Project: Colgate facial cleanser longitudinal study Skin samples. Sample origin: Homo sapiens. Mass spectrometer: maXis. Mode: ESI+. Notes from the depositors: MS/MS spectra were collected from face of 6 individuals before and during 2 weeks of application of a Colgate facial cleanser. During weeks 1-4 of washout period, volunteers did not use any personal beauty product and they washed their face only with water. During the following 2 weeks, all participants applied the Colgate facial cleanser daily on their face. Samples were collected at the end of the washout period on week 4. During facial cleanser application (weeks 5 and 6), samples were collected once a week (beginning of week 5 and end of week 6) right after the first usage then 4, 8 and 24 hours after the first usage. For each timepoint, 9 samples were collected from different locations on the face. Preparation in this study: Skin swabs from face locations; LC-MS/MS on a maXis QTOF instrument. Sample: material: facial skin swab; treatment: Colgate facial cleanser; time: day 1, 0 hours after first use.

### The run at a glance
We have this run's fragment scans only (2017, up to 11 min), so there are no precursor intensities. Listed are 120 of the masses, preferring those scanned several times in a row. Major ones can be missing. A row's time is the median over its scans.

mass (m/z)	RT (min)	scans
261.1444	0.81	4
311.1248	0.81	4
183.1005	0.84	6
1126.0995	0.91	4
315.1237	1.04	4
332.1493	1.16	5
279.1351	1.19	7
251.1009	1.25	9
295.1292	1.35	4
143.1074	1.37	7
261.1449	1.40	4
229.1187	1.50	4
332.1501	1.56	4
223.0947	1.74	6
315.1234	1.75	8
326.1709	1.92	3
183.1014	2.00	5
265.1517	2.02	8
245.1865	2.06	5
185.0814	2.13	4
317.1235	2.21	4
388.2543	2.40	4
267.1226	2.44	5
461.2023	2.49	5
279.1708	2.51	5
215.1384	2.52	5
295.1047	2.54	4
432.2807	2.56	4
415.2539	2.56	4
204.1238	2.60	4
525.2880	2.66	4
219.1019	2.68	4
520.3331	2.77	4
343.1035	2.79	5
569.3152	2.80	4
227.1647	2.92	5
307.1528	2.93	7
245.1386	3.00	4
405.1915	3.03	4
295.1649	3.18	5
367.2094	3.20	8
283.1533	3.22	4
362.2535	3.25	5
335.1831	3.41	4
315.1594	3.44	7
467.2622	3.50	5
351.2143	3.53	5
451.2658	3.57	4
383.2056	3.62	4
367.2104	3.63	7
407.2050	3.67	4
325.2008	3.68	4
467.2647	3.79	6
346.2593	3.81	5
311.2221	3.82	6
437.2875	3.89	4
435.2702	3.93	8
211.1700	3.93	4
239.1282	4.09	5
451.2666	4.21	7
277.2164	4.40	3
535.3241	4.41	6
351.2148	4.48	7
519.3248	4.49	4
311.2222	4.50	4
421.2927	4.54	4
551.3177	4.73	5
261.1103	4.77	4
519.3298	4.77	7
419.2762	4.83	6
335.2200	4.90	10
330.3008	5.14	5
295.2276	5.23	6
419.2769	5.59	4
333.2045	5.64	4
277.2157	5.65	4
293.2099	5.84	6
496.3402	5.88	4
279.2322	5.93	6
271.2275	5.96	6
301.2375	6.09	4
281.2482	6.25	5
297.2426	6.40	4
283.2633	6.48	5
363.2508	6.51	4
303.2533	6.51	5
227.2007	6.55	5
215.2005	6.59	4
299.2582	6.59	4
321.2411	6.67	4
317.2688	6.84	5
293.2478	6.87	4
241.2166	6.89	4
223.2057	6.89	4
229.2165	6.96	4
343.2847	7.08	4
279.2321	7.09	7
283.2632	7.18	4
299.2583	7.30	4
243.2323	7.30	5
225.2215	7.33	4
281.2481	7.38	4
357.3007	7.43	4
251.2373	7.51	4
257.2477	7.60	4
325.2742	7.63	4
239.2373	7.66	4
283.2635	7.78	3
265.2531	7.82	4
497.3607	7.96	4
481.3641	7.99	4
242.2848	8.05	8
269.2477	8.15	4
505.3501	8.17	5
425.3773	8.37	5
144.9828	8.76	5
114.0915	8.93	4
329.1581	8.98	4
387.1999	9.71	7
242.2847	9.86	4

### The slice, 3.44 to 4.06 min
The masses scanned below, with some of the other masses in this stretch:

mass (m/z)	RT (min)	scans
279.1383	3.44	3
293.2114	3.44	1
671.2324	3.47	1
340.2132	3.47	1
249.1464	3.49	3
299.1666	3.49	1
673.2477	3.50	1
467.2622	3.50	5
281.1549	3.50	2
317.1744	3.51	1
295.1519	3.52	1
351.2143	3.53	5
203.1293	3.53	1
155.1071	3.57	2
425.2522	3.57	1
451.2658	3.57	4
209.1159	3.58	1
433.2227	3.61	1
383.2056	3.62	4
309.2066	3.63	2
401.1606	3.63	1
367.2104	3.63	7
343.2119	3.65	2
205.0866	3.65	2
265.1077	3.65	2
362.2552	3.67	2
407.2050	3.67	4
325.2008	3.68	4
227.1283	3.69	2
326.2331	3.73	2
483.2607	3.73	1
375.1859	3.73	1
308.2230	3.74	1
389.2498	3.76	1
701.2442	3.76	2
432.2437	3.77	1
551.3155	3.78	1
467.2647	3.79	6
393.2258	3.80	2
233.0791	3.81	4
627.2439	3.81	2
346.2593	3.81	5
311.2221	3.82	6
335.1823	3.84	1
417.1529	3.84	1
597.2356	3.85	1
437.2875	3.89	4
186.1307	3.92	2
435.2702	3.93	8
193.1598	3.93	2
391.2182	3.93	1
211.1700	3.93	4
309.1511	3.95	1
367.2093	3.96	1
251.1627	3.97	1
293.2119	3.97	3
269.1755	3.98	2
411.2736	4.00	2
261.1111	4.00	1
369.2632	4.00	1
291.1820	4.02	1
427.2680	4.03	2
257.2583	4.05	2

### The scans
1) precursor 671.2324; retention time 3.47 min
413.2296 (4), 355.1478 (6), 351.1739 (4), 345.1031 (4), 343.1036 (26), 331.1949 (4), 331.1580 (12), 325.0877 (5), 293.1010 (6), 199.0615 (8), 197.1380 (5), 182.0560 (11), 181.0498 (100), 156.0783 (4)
Ion formula probably C34H39O14+. This scan alone may not settle the call.
Fragment ions:
  181.0498 C9H9O4+
  293.1010 C15H17O6+
  325.0877 C22H13O3+
  331.1580 C12H27O10+
  343.1036 C15H19O9+
  345.1031 C11H21O12+
  351.1739 C26H23O+
  355.1478 C28H19+
  413.2296 C25H33O5+

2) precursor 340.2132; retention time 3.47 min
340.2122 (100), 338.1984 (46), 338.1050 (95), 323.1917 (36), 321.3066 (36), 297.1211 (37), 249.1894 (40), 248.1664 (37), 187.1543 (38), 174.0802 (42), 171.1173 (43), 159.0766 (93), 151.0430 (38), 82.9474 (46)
Ion formula probably C18H30NO5+. This scan alone may not settle the call.

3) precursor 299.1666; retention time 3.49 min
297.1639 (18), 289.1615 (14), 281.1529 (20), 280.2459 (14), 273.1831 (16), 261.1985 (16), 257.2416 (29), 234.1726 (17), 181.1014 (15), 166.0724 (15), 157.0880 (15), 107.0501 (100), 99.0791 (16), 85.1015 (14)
By mass alone: 107.0501 C7H7O+, 85.1015 C6H13+. No formula scored well. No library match.

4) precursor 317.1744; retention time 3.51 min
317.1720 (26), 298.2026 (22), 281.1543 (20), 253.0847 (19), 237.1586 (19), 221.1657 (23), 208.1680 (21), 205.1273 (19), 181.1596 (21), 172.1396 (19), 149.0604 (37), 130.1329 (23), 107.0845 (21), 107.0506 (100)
Ion C19H25O4+, likely [M+H]+ of C19H24O4; structure open.

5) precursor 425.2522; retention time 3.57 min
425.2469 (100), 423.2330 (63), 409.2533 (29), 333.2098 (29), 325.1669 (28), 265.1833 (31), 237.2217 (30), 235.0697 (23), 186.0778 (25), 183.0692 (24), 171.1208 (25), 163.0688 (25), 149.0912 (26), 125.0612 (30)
By mass alone: 149.0912 C5H13N2O3+. No formula scored well. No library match.

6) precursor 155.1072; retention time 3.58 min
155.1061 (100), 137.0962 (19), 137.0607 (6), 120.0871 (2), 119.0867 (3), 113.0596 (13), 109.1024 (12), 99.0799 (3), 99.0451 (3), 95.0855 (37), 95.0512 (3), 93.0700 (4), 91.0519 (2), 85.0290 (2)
Ion C9H15O2+, likely [M+H]+ of C9H14O2; structure open.
Chance of each structure for C9H14O2 [M+H]+:
  5-pent-1-enyloxolan-2-one, CCCC=CC1CCC(=O)O1 (13%)
  5-(3-methylbut-1-enyl)oxolan-2-one, CC(C)C=CC1CCC(=O)O1 (4%)
  other (83%)
Fragment ions:
  85.0290 C4H5O2+ (loss of C5H10)
  93.0700 C7H9+ (loss of C2H6O2)
  95.0855 C7H11+ (loss of C2H4O2)
  99.0451 C5H7O2+ (loss of C4H8)
  99.0799 C6H11O+ (loss of C3H4O)
  113.0596 C6H9O2+ (loss of C3H6)
  137.0962 C9H13O+ (loss of H2O)
  155.1061 C9H15O2+ (precursor)

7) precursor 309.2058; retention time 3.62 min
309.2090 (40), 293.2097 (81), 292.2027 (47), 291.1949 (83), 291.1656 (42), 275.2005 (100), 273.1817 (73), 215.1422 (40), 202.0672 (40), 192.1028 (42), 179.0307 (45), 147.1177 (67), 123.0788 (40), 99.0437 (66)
Ion formula C18H29O4+; adduct and structure open.

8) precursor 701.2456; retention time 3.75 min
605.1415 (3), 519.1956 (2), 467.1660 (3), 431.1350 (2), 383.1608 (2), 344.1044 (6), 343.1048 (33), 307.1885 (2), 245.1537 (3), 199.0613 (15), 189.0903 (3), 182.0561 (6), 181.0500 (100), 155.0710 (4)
Ion formula probably C35H41O15+.
Fragment ions:
  181.0500 C9H9O4+
  199.0613 C9H11O5+

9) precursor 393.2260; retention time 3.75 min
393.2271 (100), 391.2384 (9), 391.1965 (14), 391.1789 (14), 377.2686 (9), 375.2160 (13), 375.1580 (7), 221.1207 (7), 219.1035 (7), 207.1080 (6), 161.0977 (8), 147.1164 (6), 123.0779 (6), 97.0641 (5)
Ion formula probably C20H34NaO6+. This scan alone may not settle the call.

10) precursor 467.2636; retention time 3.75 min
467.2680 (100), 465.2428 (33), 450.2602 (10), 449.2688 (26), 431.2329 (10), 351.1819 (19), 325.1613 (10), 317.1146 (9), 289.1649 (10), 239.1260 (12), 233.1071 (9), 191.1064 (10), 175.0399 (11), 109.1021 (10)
By mass alone: 109.1021 C8H13+. No formula scored well. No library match.

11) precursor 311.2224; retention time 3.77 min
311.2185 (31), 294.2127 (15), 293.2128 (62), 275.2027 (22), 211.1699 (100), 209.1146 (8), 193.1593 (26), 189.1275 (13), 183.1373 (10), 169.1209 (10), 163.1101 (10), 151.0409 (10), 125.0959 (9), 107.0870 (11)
Ion C18H31O4+, likely [M+H]+ of C18H30O4; structure open. This scan alone may not settle the call.
Fragment ions:
  125.0959 C8H13O+
  169.1209 C10H17O2+
  183.1373 C11H19O2+
  193.1593 C13H21O+
  211.1699 C13H23O2+
  293.2128 C18H29O3+ (loss of H2O)
  311.2185 C18H31O4+ (precursor)

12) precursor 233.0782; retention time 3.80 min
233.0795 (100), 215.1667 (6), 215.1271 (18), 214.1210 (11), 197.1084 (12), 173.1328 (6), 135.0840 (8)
Ion formula probably C11H14NaO4+. This scan alone may not settle the call.

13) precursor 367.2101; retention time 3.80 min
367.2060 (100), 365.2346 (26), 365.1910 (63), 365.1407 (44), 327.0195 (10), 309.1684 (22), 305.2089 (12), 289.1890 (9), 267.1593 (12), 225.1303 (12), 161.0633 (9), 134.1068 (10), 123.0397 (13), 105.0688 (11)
Ion formula probably C18H32NaO6+. This scan alone may not settle the call.

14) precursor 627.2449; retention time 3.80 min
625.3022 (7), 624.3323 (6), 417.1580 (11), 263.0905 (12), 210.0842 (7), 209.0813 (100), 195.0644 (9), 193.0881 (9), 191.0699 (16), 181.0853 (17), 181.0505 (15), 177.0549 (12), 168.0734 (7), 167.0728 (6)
Ion formula probably C31H40NaO12+. This scan alone may not settle the call.
Fragment ions:
  177.0549 C10H9O3+
  181.0505 C9H9O4+
  181.0853 C10H13O3+
  191.0699 C11H11O3+
  195.0644 C10H11O4+
  209.0813 C11H13O4+

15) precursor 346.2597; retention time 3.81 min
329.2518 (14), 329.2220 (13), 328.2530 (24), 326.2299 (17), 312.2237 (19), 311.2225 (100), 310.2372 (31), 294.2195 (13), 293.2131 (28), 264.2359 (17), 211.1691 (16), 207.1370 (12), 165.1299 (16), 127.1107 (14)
Ion formula C18H36NO5+; adduct and structure open. This scan alone may not settle the call.
Fragment ions:
  127.1107 C8H15O+
  211.1691 C13H23O2+
  293.2131 C18H29O3+ (loss of 2 H2O + NH3)
  310.2372 C18H32NO3+ (loss of 2 H2O)
  311.2225 C18H31O4+ (loss of H2O + NH3)

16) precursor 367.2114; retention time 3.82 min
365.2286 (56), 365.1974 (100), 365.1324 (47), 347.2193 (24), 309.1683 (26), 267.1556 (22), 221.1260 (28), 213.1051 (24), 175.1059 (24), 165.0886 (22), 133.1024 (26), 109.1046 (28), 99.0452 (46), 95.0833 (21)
Ion formula probably C20H31O6+. This scan alone may not settle the call.

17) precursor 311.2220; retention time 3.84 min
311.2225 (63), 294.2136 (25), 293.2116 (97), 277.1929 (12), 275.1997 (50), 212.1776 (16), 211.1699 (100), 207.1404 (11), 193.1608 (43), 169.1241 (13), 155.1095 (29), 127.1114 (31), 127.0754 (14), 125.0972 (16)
Ion C18H31O4+, likely [M+H]+ of C18H30O4; structure open. This scan alone may not settle the call.
Fragment ions:
  127.0754 C7H11O2+
  127.1114 C8H15O+
  211.1699 C13H23O2+
  275.1997 C18H27O2+ (loss of 2 H2O)
  293.2116 C18H29O3+ (loss of H2O)
  311.2225 C18H31O4+ (precursor)

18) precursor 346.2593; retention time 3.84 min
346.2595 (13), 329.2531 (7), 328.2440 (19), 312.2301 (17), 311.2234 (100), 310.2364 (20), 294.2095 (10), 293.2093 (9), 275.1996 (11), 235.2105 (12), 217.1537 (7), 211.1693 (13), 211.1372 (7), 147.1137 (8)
Ion formula probably C18H36NO5+.
Fragment ions:
  211.1693 C13H23O2+
  275.1996 C18H27O2+
  293.2093 C18H29O3+ (loss of 2 H2O + NH3)
  310.2364 C18H32NO3+ (loss of 2 H2O)
  311.2234 C18H31O4+ (loss of H2O + NH3)
  346.2595 C18H36NO5+ (precursor)

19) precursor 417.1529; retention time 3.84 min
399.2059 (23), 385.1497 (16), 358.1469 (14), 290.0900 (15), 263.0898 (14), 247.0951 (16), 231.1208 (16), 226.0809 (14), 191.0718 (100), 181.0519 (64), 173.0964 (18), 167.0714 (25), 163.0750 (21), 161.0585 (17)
Ion formula probably C22H25O8+. The call may need more than this one scan.

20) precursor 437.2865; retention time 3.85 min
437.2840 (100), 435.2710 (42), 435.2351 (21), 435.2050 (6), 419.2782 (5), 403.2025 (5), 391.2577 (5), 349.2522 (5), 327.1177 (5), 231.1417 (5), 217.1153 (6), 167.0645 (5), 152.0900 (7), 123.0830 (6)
Losses from the precursor: H2O to 419.2782. No formula scored well. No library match.

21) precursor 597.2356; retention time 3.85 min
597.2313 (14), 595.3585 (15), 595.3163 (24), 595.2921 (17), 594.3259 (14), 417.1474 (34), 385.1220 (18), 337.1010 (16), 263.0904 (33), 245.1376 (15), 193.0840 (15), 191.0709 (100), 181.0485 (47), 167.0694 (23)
Ion formula probably C32H37O11+. This scan alone may not settle the call.
Fragment ions:
  167.0694 C9H11O3+
  181.0485 C9H9O4+
  191.0709 C11H11O3+
  193.0840 C11H13O3+
  245.1376 C12H21O5+
  263.0904 C14H15O5+
  417.1474 C29H21O3+
  597.2313 C32H37O11+ (precursor)

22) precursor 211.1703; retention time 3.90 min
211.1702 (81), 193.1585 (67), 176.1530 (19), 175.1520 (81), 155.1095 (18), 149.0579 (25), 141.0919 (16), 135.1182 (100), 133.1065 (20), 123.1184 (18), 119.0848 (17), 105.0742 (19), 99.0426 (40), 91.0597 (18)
Ion formula C13H23O2+; adduct and structure open. This scan alone may not settle the call.

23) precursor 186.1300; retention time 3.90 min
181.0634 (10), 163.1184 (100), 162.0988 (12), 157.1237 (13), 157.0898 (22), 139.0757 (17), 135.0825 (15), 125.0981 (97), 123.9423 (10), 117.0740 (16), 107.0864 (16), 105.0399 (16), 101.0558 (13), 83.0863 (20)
By mass alone: 107.0864 C8H11+, 83.0863 C6H11+. No formula scored well. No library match.

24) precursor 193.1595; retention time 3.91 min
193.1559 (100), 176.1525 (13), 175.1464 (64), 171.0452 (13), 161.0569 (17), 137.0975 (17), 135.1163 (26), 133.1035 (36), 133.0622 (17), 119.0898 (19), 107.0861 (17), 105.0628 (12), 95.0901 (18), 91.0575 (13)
Losses from the precursor: C4H8 to 137.0975. By mass alone: 135.1163 C10H15+, 107.0861 C8H11+. No formula scored well. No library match.

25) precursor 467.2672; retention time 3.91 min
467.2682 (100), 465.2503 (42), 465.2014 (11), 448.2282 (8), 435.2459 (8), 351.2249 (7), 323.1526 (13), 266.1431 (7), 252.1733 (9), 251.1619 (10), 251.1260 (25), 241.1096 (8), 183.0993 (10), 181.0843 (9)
No formula scored well. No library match.

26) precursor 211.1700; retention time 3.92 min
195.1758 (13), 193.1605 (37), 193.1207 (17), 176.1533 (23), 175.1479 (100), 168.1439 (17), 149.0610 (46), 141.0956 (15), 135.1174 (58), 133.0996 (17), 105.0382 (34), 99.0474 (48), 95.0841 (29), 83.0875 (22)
Ion formula C13H23O2+; adduct and structure open. This scan alone may not settle the call.

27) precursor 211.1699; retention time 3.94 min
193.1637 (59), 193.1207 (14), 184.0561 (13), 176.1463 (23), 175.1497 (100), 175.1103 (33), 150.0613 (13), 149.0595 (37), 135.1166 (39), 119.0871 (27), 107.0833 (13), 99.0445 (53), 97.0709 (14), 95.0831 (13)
Ion formula C13H23O2+; adduct and structure open. This scan alone may not settle the call.

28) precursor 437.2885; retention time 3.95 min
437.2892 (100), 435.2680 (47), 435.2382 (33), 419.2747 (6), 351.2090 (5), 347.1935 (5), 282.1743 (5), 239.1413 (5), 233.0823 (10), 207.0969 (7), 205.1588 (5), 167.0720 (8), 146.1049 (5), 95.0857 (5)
By mass alone: 95.0857 C7H11+. No formula scored well. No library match.

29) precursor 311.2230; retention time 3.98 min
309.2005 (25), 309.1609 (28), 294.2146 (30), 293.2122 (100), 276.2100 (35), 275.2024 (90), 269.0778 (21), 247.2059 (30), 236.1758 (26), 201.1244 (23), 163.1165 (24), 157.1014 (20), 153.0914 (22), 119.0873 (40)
Ion formula probably C18H31O4+. Some main peaks are unassigned, so the spectrum may be mixed.

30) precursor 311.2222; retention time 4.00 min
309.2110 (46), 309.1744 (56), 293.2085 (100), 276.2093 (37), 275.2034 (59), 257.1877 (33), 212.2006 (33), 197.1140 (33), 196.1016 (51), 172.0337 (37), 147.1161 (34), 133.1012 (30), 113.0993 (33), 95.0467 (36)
Ion formula probably C18H31O4+. Some main peaks are unassigned, so the spectrum may be mixed.

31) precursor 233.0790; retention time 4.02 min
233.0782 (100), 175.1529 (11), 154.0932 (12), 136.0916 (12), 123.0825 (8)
Ion formula probably C11H14NaO4+. This scan alone may not settle the call.

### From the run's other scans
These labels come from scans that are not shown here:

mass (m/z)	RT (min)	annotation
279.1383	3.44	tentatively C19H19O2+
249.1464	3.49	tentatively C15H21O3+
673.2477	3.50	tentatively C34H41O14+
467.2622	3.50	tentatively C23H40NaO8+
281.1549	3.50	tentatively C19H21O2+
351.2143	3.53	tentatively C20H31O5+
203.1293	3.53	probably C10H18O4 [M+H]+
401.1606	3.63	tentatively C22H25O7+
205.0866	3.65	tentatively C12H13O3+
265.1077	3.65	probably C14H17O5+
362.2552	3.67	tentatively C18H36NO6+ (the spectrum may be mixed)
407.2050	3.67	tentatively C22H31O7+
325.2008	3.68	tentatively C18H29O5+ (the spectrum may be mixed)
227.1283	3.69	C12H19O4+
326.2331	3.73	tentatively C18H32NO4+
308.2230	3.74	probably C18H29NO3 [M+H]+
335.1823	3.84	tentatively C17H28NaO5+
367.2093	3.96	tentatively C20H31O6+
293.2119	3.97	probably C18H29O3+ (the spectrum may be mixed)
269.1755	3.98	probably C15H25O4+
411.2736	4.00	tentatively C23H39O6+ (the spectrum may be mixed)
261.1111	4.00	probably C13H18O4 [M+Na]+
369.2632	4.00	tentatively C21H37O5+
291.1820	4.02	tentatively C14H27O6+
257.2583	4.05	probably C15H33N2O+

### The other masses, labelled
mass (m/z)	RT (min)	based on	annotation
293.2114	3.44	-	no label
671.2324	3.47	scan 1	tentatively C34H39O14+
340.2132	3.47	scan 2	tentatively C18H30NO5+
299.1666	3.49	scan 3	no label
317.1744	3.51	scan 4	probably C19H24O4 [M+H]+
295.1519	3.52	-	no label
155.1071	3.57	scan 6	probably C9H14O2 [M+H]+
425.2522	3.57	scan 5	no label
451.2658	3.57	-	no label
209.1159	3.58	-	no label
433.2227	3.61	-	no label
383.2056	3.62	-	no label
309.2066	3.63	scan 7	probably C18H29O4+
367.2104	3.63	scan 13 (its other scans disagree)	tentatively C18H32NaO6+
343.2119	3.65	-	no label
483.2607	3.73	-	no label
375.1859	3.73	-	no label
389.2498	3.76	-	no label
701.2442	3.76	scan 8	tentatively C35H41O15+
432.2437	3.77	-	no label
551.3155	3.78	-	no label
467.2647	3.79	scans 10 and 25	no label
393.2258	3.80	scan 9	tentatively C20H34NaO6+
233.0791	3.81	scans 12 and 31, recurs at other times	tentatively C11H14NaO4+ (perhaps background, or a peak's tail)
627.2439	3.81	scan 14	tentatively C31H40NaO12+
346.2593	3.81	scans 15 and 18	probably C18H36NO5+
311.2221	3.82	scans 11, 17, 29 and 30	probably C18H30O4 [M+H]+
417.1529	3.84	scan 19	tentatively C22H25O8+
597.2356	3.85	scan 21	tentatively C32H37O11+
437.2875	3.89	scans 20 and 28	no label
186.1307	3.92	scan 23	no label
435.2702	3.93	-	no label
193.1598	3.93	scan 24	no label
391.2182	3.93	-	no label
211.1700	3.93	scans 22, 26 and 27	probably C13H23O2+
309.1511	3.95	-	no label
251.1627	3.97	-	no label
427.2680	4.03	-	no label